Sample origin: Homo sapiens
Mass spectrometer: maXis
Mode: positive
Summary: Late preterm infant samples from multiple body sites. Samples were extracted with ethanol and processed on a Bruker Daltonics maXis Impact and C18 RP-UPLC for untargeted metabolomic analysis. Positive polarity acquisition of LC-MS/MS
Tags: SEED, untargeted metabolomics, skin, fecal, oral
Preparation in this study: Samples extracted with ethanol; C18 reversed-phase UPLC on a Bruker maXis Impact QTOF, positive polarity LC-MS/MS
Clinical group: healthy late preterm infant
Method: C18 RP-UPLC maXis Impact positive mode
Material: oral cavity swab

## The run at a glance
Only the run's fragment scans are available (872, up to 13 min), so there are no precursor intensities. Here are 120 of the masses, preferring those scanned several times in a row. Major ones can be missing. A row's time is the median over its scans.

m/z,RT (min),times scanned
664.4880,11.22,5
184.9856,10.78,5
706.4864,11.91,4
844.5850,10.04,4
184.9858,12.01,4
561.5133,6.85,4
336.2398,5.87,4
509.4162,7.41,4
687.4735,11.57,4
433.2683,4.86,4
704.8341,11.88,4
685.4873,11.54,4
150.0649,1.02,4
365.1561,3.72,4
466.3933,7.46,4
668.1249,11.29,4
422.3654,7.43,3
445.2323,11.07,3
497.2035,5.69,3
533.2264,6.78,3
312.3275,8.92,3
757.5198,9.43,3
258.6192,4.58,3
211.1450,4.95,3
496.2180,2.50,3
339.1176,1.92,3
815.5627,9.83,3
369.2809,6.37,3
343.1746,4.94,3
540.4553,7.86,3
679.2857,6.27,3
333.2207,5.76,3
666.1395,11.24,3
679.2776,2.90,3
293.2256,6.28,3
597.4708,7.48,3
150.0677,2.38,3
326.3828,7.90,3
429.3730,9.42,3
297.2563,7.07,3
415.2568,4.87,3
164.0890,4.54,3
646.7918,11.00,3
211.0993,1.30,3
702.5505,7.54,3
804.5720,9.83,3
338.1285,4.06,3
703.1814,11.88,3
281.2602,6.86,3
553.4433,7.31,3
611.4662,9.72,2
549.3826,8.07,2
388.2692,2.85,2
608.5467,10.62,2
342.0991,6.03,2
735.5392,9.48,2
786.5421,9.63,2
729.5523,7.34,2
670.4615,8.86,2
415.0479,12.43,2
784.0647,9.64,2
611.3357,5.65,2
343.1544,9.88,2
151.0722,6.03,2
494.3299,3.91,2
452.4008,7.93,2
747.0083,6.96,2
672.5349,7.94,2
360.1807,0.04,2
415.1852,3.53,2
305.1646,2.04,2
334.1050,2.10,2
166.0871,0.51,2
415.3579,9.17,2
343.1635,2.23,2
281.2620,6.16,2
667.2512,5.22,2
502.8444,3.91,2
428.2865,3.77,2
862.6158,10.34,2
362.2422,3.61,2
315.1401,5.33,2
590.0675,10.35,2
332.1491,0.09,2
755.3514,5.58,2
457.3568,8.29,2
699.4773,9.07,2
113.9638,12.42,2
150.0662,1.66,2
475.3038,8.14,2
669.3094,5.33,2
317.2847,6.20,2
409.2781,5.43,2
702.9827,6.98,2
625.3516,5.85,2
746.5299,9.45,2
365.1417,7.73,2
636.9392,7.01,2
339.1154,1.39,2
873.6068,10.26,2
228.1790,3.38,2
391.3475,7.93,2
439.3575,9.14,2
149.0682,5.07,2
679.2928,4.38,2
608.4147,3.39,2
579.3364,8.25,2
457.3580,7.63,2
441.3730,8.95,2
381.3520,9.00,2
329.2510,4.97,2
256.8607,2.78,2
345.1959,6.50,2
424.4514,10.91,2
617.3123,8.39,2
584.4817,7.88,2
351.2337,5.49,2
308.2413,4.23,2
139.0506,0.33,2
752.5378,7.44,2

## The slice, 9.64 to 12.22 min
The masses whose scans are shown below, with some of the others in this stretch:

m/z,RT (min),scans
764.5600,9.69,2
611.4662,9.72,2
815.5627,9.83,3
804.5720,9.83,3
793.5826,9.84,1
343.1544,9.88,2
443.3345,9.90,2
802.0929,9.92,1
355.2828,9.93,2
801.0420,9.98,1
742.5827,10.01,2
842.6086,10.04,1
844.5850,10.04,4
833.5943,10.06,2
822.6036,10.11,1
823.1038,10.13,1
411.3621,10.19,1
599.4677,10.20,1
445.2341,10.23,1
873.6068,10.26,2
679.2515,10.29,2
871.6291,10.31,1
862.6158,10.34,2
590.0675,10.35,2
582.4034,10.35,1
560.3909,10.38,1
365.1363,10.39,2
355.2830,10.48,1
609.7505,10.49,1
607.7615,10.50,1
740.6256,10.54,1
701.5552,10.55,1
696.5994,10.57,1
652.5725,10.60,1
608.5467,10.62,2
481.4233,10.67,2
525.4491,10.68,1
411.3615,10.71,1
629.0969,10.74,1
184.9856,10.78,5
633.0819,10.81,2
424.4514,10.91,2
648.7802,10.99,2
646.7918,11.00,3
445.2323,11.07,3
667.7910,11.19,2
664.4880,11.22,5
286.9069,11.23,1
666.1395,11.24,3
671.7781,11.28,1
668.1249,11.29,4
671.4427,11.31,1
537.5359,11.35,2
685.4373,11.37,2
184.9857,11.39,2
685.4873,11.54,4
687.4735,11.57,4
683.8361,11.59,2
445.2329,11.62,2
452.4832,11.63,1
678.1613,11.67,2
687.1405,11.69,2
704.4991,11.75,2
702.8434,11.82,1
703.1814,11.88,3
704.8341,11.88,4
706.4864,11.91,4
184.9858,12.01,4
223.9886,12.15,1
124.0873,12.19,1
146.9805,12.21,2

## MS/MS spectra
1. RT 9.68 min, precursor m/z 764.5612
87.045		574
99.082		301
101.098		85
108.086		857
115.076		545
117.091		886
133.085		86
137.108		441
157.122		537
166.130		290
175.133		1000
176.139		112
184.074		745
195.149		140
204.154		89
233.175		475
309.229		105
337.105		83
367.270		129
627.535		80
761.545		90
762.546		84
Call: Lipid: PC O-36:6 (C44H78NO7P, [M+H]+).
Peak assignments:
  87.045 C4H7O2+
  99.082 C6H11O+
  101.098 C6H13O+
  115.076 C6H11O2+
  117.091 C6H13O2+
  157.122 C9H17O2+
  175.133 C9H19O3+
  184.074 C5H15NO4P+
  233.175 C12H25O4+
  627.535 C41H71O4+

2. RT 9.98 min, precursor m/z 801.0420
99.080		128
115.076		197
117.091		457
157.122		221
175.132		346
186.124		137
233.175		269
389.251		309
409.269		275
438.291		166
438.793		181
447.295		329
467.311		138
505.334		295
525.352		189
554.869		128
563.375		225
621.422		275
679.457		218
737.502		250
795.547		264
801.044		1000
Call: No formula scored well. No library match.

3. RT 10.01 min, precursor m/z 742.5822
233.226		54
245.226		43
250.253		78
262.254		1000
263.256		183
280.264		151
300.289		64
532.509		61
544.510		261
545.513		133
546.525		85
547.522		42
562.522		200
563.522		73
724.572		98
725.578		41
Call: Ion C42H80NO9+, likely [M+H]+ of C42H79NO9; structure open.
Peak assignments:
  233.226 C17H29+
  245.226 C18H29+
  250.253 C17H32N+
  262.254 C18H32N+
  280.264 C18H34NO+
  300.289 C18H38NO2+
  532.509 C35H66NO2+
  544.510 C36H66NO2+
  546.525 C36H68NO2+
  547.522 C40H67+
  562.522 C36H68NO3+
  724.572 C42H78NO8+ (loss of H2O)

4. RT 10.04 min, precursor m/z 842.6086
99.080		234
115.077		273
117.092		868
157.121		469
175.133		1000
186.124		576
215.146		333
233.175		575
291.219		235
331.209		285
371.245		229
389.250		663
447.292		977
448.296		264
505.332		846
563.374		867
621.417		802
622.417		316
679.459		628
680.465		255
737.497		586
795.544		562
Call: Fragments with one fitting formula: 115.077 C6H11O2+. No formula scored well. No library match.

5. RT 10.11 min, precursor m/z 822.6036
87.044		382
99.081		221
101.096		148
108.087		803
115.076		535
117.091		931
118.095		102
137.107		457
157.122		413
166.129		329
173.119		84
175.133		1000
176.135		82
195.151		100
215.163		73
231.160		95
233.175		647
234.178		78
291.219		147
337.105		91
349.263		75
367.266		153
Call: Fragments with one fitting formula: 87.044 C4H7O2+. No formula scored well. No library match.

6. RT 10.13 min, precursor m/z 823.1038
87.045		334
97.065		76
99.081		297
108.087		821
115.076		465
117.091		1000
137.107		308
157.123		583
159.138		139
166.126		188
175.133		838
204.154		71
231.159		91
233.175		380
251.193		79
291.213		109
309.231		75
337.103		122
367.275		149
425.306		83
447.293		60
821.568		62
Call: Fragments with one fitting formula: 87.045 C4H7O2+. No formula scored well. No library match.

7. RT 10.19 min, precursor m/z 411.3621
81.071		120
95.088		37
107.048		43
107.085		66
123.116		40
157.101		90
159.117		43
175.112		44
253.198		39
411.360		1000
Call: Ion formula probably C29H47O+. Possibly formed in the source.
Peak assignments:
  81.071 C6H9+
  107.048 C7H7O+
  107.085 C8H11+
  123.116 C9H15+
  157.101 C12H13+
  159.117 C12H15+
  175.112 C12H15O+
  253.198 C19H25+
  411.360 C29H47O+ precursor

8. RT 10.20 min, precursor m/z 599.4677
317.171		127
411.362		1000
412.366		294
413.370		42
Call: Ion C38H63O5+, likely [M+H]+ of C38H62O5; structure open.
Structure candidates for C38H62O5 [M+H]+, most likely first:
  CCC(CCC(C)C1CCC2C3C(=O)C=C4CC(OC(=O)CCCCCCCC(=O)O)CCC4(C)C3CCC12C)C(C)C (in silico) (0.15)
  none of these (0.85)
Peak assignments:
  411.362 C29H47O+

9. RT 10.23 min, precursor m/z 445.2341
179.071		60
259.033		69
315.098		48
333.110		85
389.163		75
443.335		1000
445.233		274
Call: Ion formula probably C20H39NaO7P+. Much of the strong signal is not assigned to this ion.

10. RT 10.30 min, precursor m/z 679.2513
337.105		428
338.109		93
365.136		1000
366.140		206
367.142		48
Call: Ranked ion formulas (unconfirmed): C40H39O10+, score 0.12. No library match.

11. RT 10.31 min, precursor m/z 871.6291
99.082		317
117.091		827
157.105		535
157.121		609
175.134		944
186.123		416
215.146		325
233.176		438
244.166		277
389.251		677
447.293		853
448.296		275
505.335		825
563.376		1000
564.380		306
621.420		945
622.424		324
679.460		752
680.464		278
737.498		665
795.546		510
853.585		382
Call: Fragments with one fitting formula: 99.082 C6H11O+. No formula scored well. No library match.

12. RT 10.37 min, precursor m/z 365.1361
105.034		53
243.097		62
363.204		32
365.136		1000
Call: Ion formula probably C20H22NaO5+. This scan alone may not settle the call.
Peak assignments:
  105.034 C7H5O+
  243.097 C13H16NaO3+
  365.136 C20H22NaO5+ precursor

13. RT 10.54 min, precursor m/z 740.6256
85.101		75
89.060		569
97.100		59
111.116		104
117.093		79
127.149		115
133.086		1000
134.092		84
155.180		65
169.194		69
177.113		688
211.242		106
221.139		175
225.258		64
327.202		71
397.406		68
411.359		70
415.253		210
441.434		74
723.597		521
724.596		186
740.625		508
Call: Ion C40H86NO10+, likely [M+NH4]+ of C40H82O10; structure open. Class: Organooxygen compounds.
Structure candidates for C40H82O10 [M+NH4]+, most likely first:
  CCCCCCCCCCCCCCCCCCCCCCOCCOCCOCCOCCOCCOCCOCCOCCOCCO (in silico) (0.12)
  none of these (0.88)
Peak assignments:
  85.101 C6H13+
  97.100 C7H13+
  111.116 C8H15+
  117.093 C6H13O2+
  127.149 C9H19+
  155.180 C11H23+
  169.194 C12H25+
  211.242 C15H31+
  225.258 C16H33+
  327.202 C14H31O8+
  397.406 C26H53O2+
  415.253 C18H39O10+
  723.597 C40H83O10+ (loss of NH3)
  724.596 C39H82NO10+ (loss of CH4)
  740.625 C40H86NO10+ precursor

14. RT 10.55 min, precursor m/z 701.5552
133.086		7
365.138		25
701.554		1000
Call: Ion formula probably C38H78NaO9+. This ion alone may not settle the call.

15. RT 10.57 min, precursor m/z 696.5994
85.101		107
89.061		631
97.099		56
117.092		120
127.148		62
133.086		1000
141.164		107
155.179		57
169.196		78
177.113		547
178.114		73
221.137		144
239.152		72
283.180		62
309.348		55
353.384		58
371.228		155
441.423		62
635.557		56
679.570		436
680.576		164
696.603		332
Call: Ion C38H82NO9+, likely [M+NH4]+ of C38H78O9; structure open.
Structure candidates for C38H78O9 [M+NH4]+, most likely first:
  CCCCCCCCCCCCCCCCCCCCCCOCCOCCOCCOCCOCCOCCOCCOCCO (in silico) (0.17)
  none of these (0.83)
Peak assignments:
  85.101 C6H13+
  97.099 C7H13+
  117.092 C6H13O2+
  127.148 C9H19+
  141.164 C10H21+
  155.179 C11H23+
  169.196 C12H25+
  371.228 C16H35O9+
  679.570 C38H79O9+ (loss of NH3)
  696.603 C38H82NO9+ precursor

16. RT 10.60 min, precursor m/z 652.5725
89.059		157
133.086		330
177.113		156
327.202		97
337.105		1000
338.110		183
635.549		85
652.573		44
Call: Ion C36H78NO8+, likely [M+NH4]+ of C36H74O8; structure open.

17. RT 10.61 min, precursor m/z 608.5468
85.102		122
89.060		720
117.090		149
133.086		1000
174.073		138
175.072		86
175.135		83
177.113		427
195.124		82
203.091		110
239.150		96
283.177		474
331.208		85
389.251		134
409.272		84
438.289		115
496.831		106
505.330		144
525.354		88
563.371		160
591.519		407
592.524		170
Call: Ion formula probably C34H74NO7+.
Structure candidates for C34H70O7 [M+NH4]+, most likely first:
  CCCCCCCCCCCCCCCCCCCCCCOCCOCCOCCOCCOCCOCCO (in silico) (0.15)
  none of these (0.85)
Peak assignments:
  85.102 C6H13+
  117.090 C6H13O2+
  195.124 C8H19O5+
  203.091 C9H15O5+
  239.150 C10H23O6+
  283.177 C12H27O7+
  591.519 C34H71O7+ (loss of NH3)

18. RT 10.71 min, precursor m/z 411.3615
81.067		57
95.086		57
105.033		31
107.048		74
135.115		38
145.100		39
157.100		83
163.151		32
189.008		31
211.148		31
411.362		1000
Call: The ion is C29H47O+. This scan alone may not settle the call.
Structure candidates, most likely first:
  Stigmasta-3,5-dien-7-one, CCC(CCC(C)C1CCC2C3C(=O)C=C4C=CCCC4(C)C3CCC12C)C(C)C as [M+H]+ (0.21)
  CCC(CCC(C)C1CCC2C3C(=O)C=C4CC(O)CCC4(C)C3CCC12C)C(C)C as [M+H-H2O]+ (0.05)
  CCC(CCC(C)C1CCC2C3=CC=C4CC(O)C=CC4(C)C3CCC21C)C(C)C as [M+H]+ (0.04)
  none of these (0.70)
Peak assignments:
  95.086 C7H11+
  105.033 C7H5O+
  107.048 C7H7O+
  135.115 C10H15+
  145.100 C11H13+
  157.100 C12H13+
  211.148 C16H19+
  411.362 C29H47O+ precursor

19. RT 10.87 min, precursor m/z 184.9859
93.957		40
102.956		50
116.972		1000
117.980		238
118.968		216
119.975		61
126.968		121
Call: Reads as inorganic or metal-containing ion.

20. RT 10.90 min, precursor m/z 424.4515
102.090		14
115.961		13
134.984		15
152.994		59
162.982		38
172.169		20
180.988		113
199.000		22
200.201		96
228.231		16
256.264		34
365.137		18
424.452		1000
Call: The ion is C28H58NO+. This scan alone may not settle the call.

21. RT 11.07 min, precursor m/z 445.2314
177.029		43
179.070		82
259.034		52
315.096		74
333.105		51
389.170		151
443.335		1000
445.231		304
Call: Ion formula probably C20H39NaO7P+. Much of the strong signal is not assigned to this ion.

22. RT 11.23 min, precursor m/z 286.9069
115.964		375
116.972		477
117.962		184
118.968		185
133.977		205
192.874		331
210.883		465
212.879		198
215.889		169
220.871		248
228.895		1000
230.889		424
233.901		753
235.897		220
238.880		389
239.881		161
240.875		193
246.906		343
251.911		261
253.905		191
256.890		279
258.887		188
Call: Reads as inorganic or metal-containing ion.

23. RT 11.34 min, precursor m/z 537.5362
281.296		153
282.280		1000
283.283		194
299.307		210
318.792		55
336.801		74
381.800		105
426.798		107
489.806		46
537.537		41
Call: Tentatively N-[2-(hexadecanoylamino)ethyl]hexadecanamide, CCCCCCCCCCCCCCCC(=O)NCCNC(=O)CCCCCCCCCCCCCCC or a related isomer (C34H68N2O2, [M+H]+).
Peak assignments:
  281.296 C18H37N2+
  282.280 C18H36NO+
  299.307 C18H39N2O+
  537.537 C34H69N2O2+ precursor

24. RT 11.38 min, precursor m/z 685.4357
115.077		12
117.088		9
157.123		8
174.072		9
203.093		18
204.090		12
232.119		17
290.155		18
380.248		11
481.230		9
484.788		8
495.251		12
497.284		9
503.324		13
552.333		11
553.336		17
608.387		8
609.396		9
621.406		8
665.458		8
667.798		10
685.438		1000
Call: The ion is C42H63NaO4P+. This ion alone may not settle the call.

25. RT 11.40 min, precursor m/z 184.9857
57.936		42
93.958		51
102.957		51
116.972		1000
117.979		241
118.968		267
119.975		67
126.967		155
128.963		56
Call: Reads as inorganic or metal-containing ion.

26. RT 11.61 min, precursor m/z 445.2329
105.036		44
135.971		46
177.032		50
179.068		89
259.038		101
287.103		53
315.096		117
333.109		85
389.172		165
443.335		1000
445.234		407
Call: Ion formula probably C20H39NaO7P+. Much of the strong signal is not assigned to this ion.

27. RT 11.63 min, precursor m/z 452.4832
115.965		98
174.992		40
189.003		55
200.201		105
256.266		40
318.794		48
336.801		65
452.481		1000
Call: The ion is C30H62NO+. This scan alone may not settle the call.

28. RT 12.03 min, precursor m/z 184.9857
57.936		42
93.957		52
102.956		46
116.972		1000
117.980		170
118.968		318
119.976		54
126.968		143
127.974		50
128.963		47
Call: Reads as inorganic or metal-containing ion.

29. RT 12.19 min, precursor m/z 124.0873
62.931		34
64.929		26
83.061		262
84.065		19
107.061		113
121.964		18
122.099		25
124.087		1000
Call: The ion is C6H10N3+.
Peak assignments:
  83.061 C4H7N2+ (loss of C2H3N)
  107.061 C6H7N2+ (loss of NH3)
  124.087 C6H10N3+ precursor

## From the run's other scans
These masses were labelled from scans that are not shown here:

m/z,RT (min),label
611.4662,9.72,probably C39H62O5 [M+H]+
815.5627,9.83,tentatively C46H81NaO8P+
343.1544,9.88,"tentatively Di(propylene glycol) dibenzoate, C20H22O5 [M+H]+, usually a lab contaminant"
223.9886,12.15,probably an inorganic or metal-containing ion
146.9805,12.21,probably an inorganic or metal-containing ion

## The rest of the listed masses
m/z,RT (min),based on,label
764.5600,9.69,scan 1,"PC O-36:6, C44H78NO7P [M+H]+"
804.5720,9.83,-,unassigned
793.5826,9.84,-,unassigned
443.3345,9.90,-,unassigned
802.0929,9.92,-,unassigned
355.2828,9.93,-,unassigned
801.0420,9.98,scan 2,unassigned
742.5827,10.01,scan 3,probably C42H79NO9 [M+H]+
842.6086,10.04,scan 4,unassigned
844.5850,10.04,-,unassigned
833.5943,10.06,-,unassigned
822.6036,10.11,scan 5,unassigned
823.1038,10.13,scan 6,unassigned
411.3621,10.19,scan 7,tentatively C29H47O+
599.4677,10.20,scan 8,probably C38H62O5 [M+H]+
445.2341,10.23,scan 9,tentatively C20H39NaO7P+ (the spectrum may be mixed)
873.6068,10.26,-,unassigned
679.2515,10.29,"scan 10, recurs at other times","unassigned (perhaps background, or a peak's tail)"
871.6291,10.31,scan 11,unassigned
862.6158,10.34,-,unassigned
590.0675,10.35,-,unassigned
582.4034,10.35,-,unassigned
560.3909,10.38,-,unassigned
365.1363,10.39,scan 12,tentatively C20H22NaO5+
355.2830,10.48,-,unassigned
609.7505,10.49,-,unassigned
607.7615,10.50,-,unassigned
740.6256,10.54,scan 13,probably C40H82O10 [M+NH4]+
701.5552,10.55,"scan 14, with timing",probably [M+Na]+ of the molecule that gives 696.5994 (C38H78O9)
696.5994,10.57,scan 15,probably C38H78O9 [M+NH4]+
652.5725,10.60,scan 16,probably C36H74O8 [M+NH4]+
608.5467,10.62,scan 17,tentatively C34H74NO7+
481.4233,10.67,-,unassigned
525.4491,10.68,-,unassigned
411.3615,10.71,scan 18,probably C29H47O+
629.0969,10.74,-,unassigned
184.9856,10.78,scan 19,probably an inorganic or metal-containing ion
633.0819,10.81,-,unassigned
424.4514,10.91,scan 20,probably C28H58NO+
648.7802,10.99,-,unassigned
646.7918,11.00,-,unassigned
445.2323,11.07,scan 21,tentatively C20H39NaO7P+ (the spectrum may be mixed)
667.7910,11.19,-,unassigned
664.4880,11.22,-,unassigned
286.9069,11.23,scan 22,probably an inorganic or metal-containing ion
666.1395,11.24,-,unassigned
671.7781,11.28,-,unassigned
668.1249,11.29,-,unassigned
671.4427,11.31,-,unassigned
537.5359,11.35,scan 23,"tentatively N-[2-(hexadecanoylamino)ethyl]hexadecanamide or an isomer, C34H68N2O2 [M+H]+, usually a lab contaminant"
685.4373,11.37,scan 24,probably C42H63NaO4P+
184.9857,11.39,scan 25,probably an inorganic or metal-containing ion
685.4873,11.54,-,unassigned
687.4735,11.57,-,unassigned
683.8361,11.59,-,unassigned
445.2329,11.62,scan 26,tentatively C20H39NaO7P+ (the spectrum may be mixed)
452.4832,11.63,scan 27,probably C30H62NO+
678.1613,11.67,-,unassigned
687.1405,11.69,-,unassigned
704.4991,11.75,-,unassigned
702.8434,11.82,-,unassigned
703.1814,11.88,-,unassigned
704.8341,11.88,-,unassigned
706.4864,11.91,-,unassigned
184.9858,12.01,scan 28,probably an inorganic or metal-containing ion
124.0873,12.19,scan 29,C6H10N3+

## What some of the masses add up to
- At 10.57 min, 2 masses probably come from one molecule, C38H78O9: 696.5994 [M+NH4]+ and 701.5552 [M+Na]+.